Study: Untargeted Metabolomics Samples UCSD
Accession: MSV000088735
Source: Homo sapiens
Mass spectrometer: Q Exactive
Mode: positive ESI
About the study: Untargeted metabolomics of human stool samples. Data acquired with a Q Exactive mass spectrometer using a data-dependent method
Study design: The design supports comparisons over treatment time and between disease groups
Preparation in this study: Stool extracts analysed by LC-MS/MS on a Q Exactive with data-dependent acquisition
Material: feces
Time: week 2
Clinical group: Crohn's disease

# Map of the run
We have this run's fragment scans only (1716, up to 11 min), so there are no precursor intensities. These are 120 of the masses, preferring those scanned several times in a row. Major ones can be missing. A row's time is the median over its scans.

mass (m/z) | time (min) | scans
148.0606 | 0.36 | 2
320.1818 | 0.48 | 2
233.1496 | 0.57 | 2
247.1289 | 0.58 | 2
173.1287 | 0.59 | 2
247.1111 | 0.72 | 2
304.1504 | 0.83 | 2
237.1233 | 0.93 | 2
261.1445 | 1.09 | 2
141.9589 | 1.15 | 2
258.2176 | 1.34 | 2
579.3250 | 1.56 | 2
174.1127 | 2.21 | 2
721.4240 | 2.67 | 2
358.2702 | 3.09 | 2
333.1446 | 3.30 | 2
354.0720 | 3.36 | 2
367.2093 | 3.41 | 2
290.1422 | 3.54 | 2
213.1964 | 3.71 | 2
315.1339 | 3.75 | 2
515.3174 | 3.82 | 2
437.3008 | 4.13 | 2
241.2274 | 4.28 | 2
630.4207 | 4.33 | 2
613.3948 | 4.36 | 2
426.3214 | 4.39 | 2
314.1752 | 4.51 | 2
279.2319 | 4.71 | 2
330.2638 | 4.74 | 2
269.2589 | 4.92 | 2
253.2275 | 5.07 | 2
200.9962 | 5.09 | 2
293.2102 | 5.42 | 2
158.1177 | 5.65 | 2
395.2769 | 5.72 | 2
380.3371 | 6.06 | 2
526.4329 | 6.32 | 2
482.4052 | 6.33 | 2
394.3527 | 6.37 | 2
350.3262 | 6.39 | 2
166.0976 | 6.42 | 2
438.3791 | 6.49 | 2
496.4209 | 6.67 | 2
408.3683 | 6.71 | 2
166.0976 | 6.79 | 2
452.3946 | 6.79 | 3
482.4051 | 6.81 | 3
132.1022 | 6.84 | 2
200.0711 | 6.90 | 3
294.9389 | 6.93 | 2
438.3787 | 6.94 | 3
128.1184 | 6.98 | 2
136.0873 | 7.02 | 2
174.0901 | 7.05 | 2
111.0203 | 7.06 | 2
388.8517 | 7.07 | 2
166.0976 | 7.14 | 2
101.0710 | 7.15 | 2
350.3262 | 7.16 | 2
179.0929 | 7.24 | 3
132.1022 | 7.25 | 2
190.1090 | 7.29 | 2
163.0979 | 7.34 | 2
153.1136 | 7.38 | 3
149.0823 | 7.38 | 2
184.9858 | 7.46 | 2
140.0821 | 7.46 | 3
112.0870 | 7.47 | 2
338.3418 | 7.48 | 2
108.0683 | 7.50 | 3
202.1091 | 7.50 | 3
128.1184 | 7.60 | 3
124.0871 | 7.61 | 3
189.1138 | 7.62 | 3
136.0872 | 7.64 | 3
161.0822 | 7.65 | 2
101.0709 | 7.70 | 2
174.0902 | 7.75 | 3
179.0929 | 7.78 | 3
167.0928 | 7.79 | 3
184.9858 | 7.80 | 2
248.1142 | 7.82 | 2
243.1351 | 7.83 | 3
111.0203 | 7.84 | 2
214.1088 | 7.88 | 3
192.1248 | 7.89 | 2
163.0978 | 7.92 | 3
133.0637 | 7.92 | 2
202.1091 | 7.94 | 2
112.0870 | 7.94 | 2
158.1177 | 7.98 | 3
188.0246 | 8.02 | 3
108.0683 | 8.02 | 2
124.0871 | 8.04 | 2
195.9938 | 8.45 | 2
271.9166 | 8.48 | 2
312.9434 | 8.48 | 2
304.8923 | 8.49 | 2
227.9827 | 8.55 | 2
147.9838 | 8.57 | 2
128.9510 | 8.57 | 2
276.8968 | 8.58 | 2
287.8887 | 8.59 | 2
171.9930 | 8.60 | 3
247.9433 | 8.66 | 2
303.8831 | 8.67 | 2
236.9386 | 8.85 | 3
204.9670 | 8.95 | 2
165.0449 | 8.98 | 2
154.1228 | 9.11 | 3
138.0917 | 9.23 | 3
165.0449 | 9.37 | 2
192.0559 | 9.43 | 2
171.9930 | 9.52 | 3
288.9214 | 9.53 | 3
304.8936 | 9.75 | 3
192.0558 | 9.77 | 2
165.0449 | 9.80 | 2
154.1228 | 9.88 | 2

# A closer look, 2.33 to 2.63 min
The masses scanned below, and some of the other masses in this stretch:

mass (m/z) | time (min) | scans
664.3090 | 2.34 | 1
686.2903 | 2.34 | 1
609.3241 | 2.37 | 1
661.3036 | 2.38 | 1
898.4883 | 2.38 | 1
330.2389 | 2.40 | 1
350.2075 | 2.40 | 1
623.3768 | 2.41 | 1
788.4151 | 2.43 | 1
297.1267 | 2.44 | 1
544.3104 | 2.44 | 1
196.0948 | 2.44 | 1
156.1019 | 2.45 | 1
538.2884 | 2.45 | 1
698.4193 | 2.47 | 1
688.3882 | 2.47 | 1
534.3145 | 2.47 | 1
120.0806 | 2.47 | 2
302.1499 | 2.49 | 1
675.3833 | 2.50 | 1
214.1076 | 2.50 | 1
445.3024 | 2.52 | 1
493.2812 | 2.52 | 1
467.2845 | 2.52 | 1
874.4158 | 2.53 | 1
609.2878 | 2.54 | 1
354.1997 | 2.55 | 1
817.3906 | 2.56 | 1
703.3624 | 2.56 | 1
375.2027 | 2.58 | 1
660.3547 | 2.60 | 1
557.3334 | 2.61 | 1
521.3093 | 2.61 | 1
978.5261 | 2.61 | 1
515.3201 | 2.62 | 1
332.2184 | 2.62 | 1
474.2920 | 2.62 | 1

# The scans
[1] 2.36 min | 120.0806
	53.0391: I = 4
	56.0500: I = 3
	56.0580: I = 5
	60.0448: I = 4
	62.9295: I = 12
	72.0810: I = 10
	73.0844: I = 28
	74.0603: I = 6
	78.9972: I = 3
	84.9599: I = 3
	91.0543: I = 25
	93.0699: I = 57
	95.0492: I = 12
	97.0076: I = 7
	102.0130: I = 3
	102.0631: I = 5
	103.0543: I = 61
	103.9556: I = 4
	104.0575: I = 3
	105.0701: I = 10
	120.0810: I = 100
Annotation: The ion is C8H10N+. Possibly formed in the source. (p = 1.00).
Annotated peaks: 120.0810 C8H10N+ (precursor); 103.0543 C8H7+ (loss of NH3); 93.0699 C7H9+ (loss of HCN); 91.0543 C7H7+ (loss of CH3N); 56.0500 C3H6N+ (loss of C5H4); 53.0391 C4H5+ (loss of C4H5N)

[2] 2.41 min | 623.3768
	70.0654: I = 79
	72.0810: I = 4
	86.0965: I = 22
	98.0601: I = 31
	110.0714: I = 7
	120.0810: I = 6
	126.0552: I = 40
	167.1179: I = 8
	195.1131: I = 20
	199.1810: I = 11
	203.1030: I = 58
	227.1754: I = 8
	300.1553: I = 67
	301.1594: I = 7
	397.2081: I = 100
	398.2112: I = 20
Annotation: C30H51N6O8+; most likely C30H50N6O8 as [M+H]+. No structure assigned. (p = 0.96). Class: Polypeptides.
Annotated peaks: 397.2081 C18H29N4O6+; 300.1553 C13H22N3O5+; 227.1754 C12H23N2O2+; 203.1030 C8H15N2O4+; 199.1810 C11H23N2O+; 195.1131 C10H15N2O2+; 167.1179 C9H15N2O+; 126.0552 C6H8NO2+; 120.0810 C8H10N+; 110.0714 C5H8N3+; 98.0601 C5H8NO+; 86.0965 C5H12N+; 72.0810 C4H10N+; 70.0654 C4H8N+

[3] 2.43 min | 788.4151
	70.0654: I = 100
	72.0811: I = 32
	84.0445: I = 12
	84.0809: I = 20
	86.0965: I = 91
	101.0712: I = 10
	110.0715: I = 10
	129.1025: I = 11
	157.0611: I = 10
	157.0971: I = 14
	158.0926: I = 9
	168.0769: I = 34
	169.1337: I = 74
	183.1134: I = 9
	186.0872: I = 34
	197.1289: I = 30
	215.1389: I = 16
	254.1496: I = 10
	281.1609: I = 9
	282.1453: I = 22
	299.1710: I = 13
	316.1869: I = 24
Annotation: Best ion formula, uncertain: C33H58N9O13+. (p = 0.59).
Annotated peaks: 316.1869 C14H26N3O5+; 282.1453 C13H20N3O4+; 281.1609 C13H21N4O3+; 254.1496 C12H20N3O3+; 215.1389 C10H19N2O3+; 197.1289 C10H17N2O2+; 186.0872 C7H12N3O3+; 183.1134 C9H15N2O2+; 169.1337 C9H17N2O+; 168.0769 C7H10N3O2+; 158.0926 C6H12N3O2+; 157.0971 C7H13N2O2+; 157.0611 C6H9N2O3+; 129.1025 C6H13N2O+; 110.0715 C5H8N3+; 101.0712 C4H9N2O+; 86.0965 C5H12N+; 84.0809 C5H10N+; 84.0445 C4H6NO+; 72.0811 C4H10N+; 70.0654 C4H8N+

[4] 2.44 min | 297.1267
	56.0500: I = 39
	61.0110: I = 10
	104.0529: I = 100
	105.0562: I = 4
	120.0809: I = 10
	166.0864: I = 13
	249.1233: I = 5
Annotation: [M+H]+ of H-Met-Phe-OH (C14H20N2O3S); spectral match. CSCCC(N)C(=O)NC(Cc1ccccc1)C(=O)O Isomers are not excluded.
Annotated peaks: 249.1233 C13H17N2O3+ (loss of CH4S); 166.0864 C9H12NO2+ (*NC(Cc1ccccc1)C(=O)O); 120.0809 C8H10N+ phenylalanine immonium; 104.0529 C4H10NS+ (*C(N)CCSC); 61.0110 C2H5S+; 56.0500 C3H6N+

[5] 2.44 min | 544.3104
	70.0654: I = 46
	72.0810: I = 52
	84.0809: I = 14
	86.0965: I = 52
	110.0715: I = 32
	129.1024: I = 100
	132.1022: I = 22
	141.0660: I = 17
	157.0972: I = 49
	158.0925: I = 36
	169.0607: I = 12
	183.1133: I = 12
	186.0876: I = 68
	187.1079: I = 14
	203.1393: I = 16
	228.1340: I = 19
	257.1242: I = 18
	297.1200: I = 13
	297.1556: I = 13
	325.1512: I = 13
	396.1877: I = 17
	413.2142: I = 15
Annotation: Low-mass fragments fit 169.0607 C7H9N2O3+, 158.0925 C6H12N3O2+, 157.0972 C7H13N2O2+, 141.0660 C6H9N2O2+, 132.1022 C6H14NO2+, 129.1024 C6H13N2O+, 110.0715 C5H8N3+, 86.0965 C5H12N+, 84.0809 C5H10N+, 72.0810 C4H10N+, 70.0654 C4H8N+. No confident formula. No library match.

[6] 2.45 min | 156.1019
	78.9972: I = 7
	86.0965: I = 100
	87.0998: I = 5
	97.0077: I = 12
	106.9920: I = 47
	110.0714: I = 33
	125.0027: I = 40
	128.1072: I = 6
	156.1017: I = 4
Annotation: The ion is C8H14NO2+.

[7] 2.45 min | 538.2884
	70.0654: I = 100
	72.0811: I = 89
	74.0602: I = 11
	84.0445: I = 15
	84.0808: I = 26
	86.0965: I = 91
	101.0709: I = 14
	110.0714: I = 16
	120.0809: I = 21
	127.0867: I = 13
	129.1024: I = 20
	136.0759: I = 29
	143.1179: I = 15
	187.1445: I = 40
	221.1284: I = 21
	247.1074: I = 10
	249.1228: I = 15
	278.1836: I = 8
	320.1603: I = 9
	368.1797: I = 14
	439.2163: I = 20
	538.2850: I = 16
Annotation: Low-mass fragments fit 143.1179 C7H15N2O+, 136.0759 C8H10NO+, 129.1024 C6H13N2O+, 127.0867 C6H11N2O+, 120.0809 C8H10N+, 110.0714 C5H8N3+, 101.0709 C4H9N2O+, 86.0965 C5H12N+, 84.0808 C5H10N+, 84.0445 C4H6NO+, 74.0602 C3H8NO+, 72.0811 C4H10N+, 70.0654 C4H8N+. No confident formula. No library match.

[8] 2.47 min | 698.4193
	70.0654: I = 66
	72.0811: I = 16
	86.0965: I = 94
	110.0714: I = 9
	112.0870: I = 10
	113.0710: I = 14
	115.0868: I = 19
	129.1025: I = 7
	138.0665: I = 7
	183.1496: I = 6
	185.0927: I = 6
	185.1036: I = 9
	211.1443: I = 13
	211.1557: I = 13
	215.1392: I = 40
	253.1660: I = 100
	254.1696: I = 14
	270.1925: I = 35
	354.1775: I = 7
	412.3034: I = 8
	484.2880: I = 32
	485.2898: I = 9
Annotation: C31H56N9O9+; most likely C31H55N9O9 as [M+H]+. No structure assigned. (p = 0.97). Class: Polypeptides.
Annotated peaks: 484.2880 C21H38N7O6+; 354.1775 C15H24N5O5+; 270.1925 C12H24N5O2+; 253.1660 C12H21N4O2+; 215.1392 C10H19N2O3+; 211.1557 C10H19N4O+; 211.1443 C11H19N2O2+; 185.1036 C7H13N4O2+; 185.0927 C8H13N2O3+; 183.1496 C10H19N2O+; 138.0665 C6H8N3O+; 129.1025 C6H13N2O+; 115.0868 C5H11N2O+; 113.0710 C5H9N2O+; 112.0870 C5H10N3+; 110.0714 C5H8N3+; 86.0965 C5H12N+; 72.0811 C4H10N+; 70.0654 C4H8N+

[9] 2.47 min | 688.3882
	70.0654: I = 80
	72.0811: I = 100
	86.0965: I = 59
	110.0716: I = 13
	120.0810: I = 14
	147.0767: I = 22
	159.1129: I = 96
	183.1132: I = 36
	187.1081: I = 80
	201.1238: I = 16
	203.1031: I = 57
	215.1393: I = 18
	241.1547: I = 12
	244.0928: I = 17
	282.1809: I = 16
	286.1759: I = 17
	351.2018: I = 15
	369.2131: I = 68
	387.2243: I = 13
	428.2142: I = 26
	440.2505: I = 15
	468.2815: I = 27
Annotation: Low-mass fragments fit 159.1129 C7H15N2O2+, 147.0767 C5H11N2O3+, 120.0810 C8H10N+, 110.0716 C5H8N3+, 86.0965 C5H12N+, 72.0811 C4H10N+, 70.0654 C4H8N+. No confident formula. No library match.

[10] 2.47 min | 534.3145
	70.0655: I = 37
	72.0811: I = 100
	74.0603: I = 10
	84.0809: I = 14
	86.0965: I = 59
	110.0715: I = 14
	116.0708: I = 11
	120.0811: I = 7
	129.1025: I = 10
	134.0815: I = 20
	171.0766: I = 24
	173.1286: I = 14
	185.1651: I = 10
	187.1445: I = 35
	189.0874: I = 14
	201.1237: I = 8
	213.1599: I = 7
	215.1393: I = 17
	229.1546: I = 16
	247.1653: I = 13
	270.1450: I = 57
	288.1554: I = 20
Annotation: Low-mass fragments fit 173.1286 C8H17N2O2+, 171.0766 C7H11N2O3+, 134.0815 C5H12NO3+, 129.1025 C6H13N2O+, 120.0811 C8H10N+, 116.0708 C5H10NO2+, 110.0715 C5H8N3+, 86.0965 C5H12N+, 84.0809 C5H10N+, 74.0603 C3H8NO+, 72.0811 C4H10N+, 70.0655 C4H8N+. No confident formula. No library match.

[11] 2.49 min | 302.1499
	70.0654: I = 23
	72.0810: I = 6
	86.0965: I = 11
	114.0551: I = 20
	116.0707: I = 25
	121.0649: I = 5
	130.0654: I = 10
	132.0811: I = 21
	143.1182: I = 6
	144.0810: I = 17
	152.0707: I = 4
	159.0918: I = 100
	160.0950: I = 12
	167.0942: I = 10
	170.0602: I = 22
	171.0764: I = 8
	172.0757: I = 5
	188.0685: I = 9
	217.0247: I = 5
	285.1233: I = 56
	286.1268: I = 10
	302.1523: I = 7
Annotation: trp-pro, NC(Cc1c[nH]c2ccccc12)C(=O)N1CCCC1C(=O)O or a close isomer (C16H19N3O3, [M+H]+). (p = 0.91).
Annotated peaks: 302.1523 C16H20N3O3+ (precursor); 285.1233 C16H17N2O3+ (loss of NH3); 172.0757 C11H10NO+ (loss of C5H10N2O2); 171.0764 C7H11N2O3+ (loss of C9H9N); 170.0602 C11H8NO+ (loss of C5H12N2O2); 159.0918 C10H11N2+ (loss of C6H9NO3); 152.0707 C8H10NO2+ (loss of C8H10N2O); 144.0810 C10H10N+ (loss of C6H10N2O3); 143.1182 C7H15N2O+ (loss of C9H5NO2); 132.0811 C9H10N+ (loss of C7H10N2O3); 130.0654 C9H8N+ (loss of C7H12N2O3); 121.0649 C8H9O+ (loss of C8H11N3O2); 116.0707 C5H10NO2+ (loss of C11H10N2O); 114.0551 C5H8NO2+ (loss of C11H12N2O); 86.0965 C5H12N+; 72.0810 C4H10N+; 70.0654 C4H8N+

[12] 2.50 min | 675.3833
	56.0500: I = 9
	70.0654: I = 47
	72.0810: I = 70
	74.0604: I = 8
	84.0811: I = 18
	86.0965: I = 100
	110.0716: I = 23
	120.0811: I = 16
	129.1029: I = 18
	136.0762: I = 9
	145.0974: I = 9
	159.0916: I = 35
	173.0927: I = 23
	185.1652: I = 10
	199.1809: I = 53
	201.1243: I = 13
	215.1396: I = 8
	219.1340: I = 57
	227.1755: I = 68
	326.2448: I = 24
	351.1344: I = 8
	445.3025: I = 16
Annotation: Low-mass fragments fit 173.0927 C7H13N2O3+, 159.0916 C10H11N2+, 145.0974 C6H13N2O2+, 136.0762 C8H10NO+, 129.1029 C6H13N2O+, 120.0811 C8H10N+, 110.0716 C5H8N3+, 86.0965 C5H12N+, 84.0811 C5H10N+, 74.0604 C3H8NO+, 72.0810 C4H10N+, 70.0654 C4H8N+, 56.0500 C3H6N+. No confident formula. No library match.

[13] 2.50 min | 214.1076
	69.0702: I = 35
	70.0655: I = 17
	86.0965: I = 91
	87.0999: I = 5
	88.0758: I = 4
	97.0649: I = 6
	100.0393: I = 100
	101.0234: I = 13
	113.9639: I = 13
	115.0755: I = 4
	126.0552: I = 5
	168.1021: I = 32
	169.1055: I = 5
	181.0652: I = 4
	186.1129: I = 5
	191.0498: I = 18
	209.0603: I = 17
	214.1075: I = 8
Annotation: The ion is C10H16NO4+. (p = 1.00). Class: Carboxylic acids and derivatives.
Annotated peaks: 214.1075 C10H16NO4+ (precursor); 186.1129 C9H16NO3+ (loss of CO); 168.1021 C9H14NO2+ (loss of CH2O2); 126.0552 C6H8NO2+ (loss of C4H8O2); 115.0755 C6H11O2+ (loss of C4H5NO2); 101.0234 C4H5O3+ (loss of C6H11NO); 100.0393 C4H6NO2+ (loss of C6H10O2); 97.0649 C6H9O+ (loss of C4H7NO3); 88.0758 C4H10NO+ (loss of C6H6O3); 86.0965 C5H12N+ (loss of C5H4O4); 70.0655 C4H8N+ (loss of C6H8O4); 69.0702 C5H9+ (loss of C5H7NO4)

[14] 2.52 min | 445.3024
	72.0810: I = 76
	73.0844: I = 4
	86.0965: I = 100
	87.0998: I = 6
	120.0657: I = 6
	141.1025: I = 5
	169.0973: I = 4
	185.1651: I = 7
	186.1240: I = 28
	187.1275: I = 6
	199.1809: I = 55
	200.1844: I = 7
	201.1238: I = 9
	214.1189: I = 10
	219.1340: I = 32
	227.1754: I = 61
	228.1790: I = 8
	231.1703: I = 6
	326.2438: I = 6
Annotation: C21H41N4O6+; most likely C21H40N4O6 as [M+H]+. No structure assigned. (p = 0.97).
Annotated peaks: 326.2438 C17H32N3O3+ (loss of C4H9NO3); 231.1703 C11H23N2O3+; 227.1754 C12H23N2O2+; 219.1340 C9H19N2O4+; 214.1189 C9H16N3O3+; 201.1238 C9H17N2O3+; 199.1809 C11H23N2O+; 186.1240 C8H16N3O2+; 185.1651 C10H21N2O+; 169.0973 C8H13N2O2+; 141.1025 C7H13N2O+; 120.0657 C4H10NO3+; 86.0965 C5H12N+; 72.0810 C4H10N+

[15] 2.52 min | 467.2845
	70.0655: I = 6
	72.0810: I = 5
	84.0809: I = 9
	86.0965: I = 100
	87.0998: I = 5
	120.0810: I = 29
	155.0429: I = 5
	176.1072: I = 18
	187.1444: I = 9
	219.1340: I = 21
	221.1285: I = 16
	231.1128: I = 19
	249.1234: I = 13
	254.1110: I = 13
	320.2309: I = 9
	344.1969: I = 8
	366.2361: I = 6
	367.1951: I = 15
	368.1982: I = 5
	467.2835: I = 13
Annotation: Appears at about the same time as scan 14, and the two masses fit one molecule, C21H40N4O6, as [M+H]+ there and [M+Na]+ here. That would make the ion C21H40N4NaO6+.
Annotated peaks: 467.2835 C21H40N4NaO6+ (precursor); 367.1951 C15H28N4NaO5+ (loss of C6H12O); 366.2361 C17H33N3NaO4+ (loss of C4H7NO2); 344.1969 C19H26N3O3+; 320.2309 C16H31N3NaO2+ (loss of C5H9NO4); 254.1110 C9H17N3NaO4+; 249.1234 C13H17N2O3+; 231.1128 C13H15N2O2+; 221.1285 C12H17N2O2+; 219.1340 C9H19N2O4+; 187.1444 C9H19N2O2+; 176.1072 C11H14NO+; 155.0429 C4H8N2NaO3+; 120.0810 C8H10N+; 86.0965 C5H12N+; 84.0809 C5H10N+; 72.0810 C4H10N+; 70.0655 C4H8N+

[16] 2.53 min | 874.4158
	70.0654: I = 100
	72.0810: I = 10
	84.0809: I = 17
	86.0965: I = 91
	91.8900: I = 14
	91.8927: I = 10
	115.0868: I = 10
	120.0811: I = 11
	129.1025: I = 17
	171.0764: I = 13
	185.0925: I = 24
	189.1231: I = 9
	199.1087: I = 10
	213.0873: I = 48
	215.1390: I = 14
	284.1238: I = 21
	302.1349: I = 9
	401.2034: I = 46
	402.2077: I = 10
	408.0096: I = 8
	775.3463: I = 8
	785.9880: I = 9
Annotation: Best ion formula, uncertain: C36H60N9O16+. A better scan would help confirm this. (p = 0.79).
Annotated peaks: 775.3463 C31H51N8O15+ (loss of C5H9NO); 302.1349 C12H20N3O6+; 284.1238 C12H18N3O5+; 215.1390 C10H19N2O3+; 213.0873 C9H13N2O4+; 199.1087 C9H15N2O3+; 189.1231 C8H17N2O3+; 185.0925 C8H13N2O3+; 171.0764 C7H11N2O3+; 129.1025 C6H13N2O+; 120.0811 C8H10N+; 115.0868 C5H11N2O+; 86.0965 C5H12N+; 84.0809 C5H10N+; 72.0810 C4H10N+; 70.0654 C4H8N+

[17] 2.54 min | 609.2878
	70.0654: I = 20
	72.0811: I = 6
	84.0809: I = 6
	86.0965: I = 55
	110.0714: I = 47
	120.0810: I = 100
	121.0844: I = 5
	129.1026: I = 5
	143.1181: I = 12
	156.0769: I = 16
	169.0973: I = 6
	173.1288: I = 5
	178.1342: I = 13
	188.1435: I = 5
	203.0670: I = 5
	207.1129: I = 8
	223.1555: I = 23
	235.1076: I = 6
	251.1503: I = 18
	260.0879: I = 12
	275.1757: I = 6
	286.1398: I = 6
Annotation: Low-mass fragments fit 173.1288 C8H17N2O2+, 169.0973 C8H13N2O2+, 156.0769 C6H10N3O2+, 143.1181 C7H15N2O+, 129.1026 C6H13N2O+, 120.0810 C8H10N+, 110.0714 C5H8N3+, 86.0965 C5H12N+, 84.0809 C5H10N+, 72.0811 C4H10N+, 70.0654 C4H8N+. Formula candidates: C27H41N6O10+, score 0.21. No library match.

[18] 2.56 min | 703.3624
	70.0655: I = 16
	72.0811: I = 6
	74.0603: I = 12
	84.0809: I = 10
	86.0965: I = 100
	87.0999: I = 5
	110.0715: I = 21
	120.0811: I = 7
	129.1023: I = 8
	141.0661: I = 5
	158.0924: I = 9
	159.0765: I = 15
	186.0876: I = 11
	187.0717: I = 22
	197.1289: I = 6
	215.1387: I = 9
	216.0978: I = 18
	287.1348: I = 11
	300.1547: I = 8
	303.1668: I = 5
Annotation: Low-mass fragments fit 159.0765 C6H11N2O3+, 158.0924 C6H12N3O2+, 129.1023 C6H13N2O+, 120.0811 C8H10N+, 110.0715 C5H8N3+, 86.0965 C5H12N+, 84.0809 C5H10N+, 74.0603 C3H8NO+, 72.0811 C4H10N+, 70.0655 C4H8N+. No confident formula. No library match.

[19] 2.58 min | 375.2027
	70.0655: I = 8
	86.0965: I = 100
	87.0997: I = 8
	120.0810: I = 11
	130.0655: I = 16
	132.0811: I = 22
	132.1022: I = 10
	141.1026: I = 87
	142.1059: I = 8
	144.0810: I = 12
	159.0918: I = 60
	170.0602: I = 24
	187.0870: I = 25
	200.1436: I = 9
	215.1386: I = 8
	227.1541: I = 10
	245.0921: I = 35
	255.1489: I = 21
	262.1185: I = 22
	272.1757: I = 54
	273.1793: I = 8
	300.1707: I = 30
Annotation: Tentatively CCC(C)C(N)C(=O)NC(Cc1c[nH]c2ccccc12)C(=O)NCC(=O)O or a related isomer (C19H26N4O4, [M+H]+). (p = 0.52). Class: Polypeptides.
Annotated peaks: 300.1707 C17H22N3O2+ (loss of C2H5NO2); 272.1757 C16H22N3O+ (loss of C3H5NO3); 262.1185 C13H16N3O3+ (loss of C6H11NO); 255.1489 C16H19N2O+ (loss of C3H8N2O3); 245.0921 C13H13N2O3+ (loss of C6H14N2O); 227.1541 C15H19N2+ (loss of C4H8N2O4); 215.1386 C10H19N2O3+ (loss of C9H8N2O); 200.1436 C14H18N+ (loss of C5H9N3O4); 187.0870 C11H11N2O+ (loss of C8H16N2O3); 170.0602 C11H8NO+; 159.0918 C10H11N2+; 144.0810 C10H10N+; 141.1026 C7H13N2O+; 132.1022 C6H14NO2+; 132.0811 C9H10N+; 130.0655 C9H8N+; 120.0810 C8H10N+; 86.0965 C5H12N+; 70.0655 C4H8N+

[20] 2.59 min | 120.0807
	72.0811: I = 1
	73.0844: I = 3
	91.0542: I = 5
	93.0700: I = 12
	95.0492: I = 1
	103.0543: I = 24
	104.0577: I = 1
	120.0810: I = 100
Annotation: The ion is C8H10N+. (p = 1.00).
Annotated peaks: 120.0810 C8H10N+ (precursor); 103.0543 C8H7+ (loss of NH3); 93.0700 C7H9+ (loss of HCN); 91.0542 C7H7+ (loss of CH3N)

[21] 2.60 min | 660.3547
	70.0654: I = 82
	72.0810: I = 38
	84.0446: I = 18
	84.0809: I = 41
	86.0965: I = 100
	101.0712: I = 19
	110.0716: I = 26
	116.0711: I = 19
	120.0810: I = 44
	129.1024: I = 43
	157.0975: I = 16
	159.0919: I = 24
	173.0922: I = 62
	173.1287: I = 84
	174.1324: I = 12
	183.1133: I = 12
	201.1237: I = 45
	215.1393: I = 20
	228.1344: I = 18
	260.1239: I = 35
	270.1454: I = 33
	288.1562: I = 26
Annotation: C28H50N7O11+; most likely C28H49N7O11 as [M+H]+. No structure assigned. (p = 0.94). Class: Polypeptides.
Candidates for C28H49N7O11 [M+H]+, with the chance of each: CC(C)CC(NC(=O)C(N)CO)C(=O)NC(CO)C(=O)NC(CC(C)C)C(=O)NC(CO)C(=O)N1CCCC1C(=O)NCC(=O)O 0.47; other 0.53
Annotated peaks: 270.1454 C12H20N3O4+; 260.1239 C10H18N3O5+; 228.1344 C10H18N3O3+; 215.1393 C10H19N2O3+; 201.1237 C9H17N2O3+; 183.1133 C9H15N2O2+; 173.1287 C8H17N2O2+; 173.0922 C7H13N2O3+; 159.0919 C10H11N2+; 157.0975 C7H13N2O2+; 129.1024 C6H13N2O+; 120.0810 C8H10N+; 116.0711 C5H10NO2+; 110.0716 C5H8N3+; 101.0712 C4H9N2O+; 86.0965 C5H12N+; 84.0809 C5H10N+; 84.0446 C4H6NO+; 72.0810 C4H10N+; 70.0654 C4H8N+

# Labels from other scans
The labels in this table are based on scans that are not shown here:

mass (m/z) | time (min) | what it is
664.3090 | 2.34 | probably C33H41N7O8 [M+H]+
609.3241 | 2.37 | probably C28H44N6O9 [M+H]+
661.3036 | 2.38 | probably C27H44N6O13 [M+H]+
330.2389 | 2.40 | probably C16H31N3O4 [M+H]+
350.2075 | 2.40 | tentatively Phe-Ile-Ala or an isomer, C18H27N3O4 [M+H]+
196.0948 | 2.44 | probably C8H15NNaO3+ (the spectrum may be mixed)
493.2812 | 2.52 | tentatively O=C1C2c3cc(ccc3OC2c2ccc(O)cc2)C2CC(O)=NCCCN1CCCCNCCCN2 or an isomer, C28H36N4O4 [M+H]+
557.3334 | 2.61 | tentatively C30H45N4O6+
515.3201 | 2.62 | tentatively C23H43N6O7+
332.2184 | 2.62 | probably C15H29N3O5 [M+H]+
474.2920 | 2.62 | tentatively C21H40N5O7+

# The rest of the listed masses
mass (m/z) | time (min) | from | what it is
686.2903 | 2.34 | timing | probably [M+Na]+ of the molecule that gives 664.3090 (C33H41N7O8)
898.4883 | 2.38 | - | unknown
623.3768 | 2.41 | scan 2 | probably C30H50N6O8 [M+H]+
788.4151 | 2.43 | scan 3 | tentatively C33H58N9O13+
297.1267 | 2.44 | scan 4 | putatively H-Met-Phe-OH, C14H20N2O3S [M+H]+
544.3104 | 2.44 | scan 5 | unknown
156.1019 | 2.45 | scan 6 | probably C8H14NO2+
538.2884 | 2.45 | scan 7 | unknown
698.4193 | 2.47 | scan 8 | probably C31H55N9O9 [M+H]+
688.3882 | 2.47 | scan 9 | unknown
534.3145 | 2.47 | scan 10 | unknown
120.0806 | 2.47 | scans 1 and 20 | C8H10N+
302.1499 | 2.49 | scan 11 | trp-pro or an isomer, C16H19N3O3 [M+H]+
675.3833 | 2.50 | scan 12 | unknown
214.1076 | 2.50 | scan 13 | C10H16NO4+
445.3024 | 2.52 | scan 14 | probably C21H40N4O6 [M+H]+
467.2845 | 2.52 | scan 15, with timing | probably [M+Na]+ of the molecule that gives 445.3024 (C21H40N4O6)
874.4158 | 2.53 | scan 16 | tentatively C36H60N9O16+
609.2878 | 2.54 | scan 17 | unknown
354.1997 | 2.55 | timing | probably [M+Na]+ of the molecule that gives 332.2184 (C15H29N3O5)
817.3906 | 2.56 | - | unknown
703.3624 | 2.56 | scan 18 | unknown
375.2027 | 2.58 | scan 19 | tentatively CCC(C)C(N)C(=O)NC(Cc1c[nH]c2ccccc12)C(=O)NCC(=O)O or an isomer, C19H26N4O4 [M+H]+
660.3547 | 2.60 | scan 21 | probably C28H49N7O11 [M+H]+
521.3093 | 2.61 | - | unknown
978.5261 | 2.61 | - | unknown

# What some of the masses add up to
- At 2.34 min, 2 masses probably come from one molecule, C33H41N7O8: 664.3090 [M+H]+ and 686.2903 [M+Na]+.
- At 2.52 min, 2 masses probably come from one molecule, C21H40N4O6: 445.3024 [M+H]+ and 467.2845 [M+Na]+.
- At 2.62 min, 2 masses probably come from one molecule, C15H29N3O5: 332.2184 [M+H]+ and 354.1997 [M+Na]+.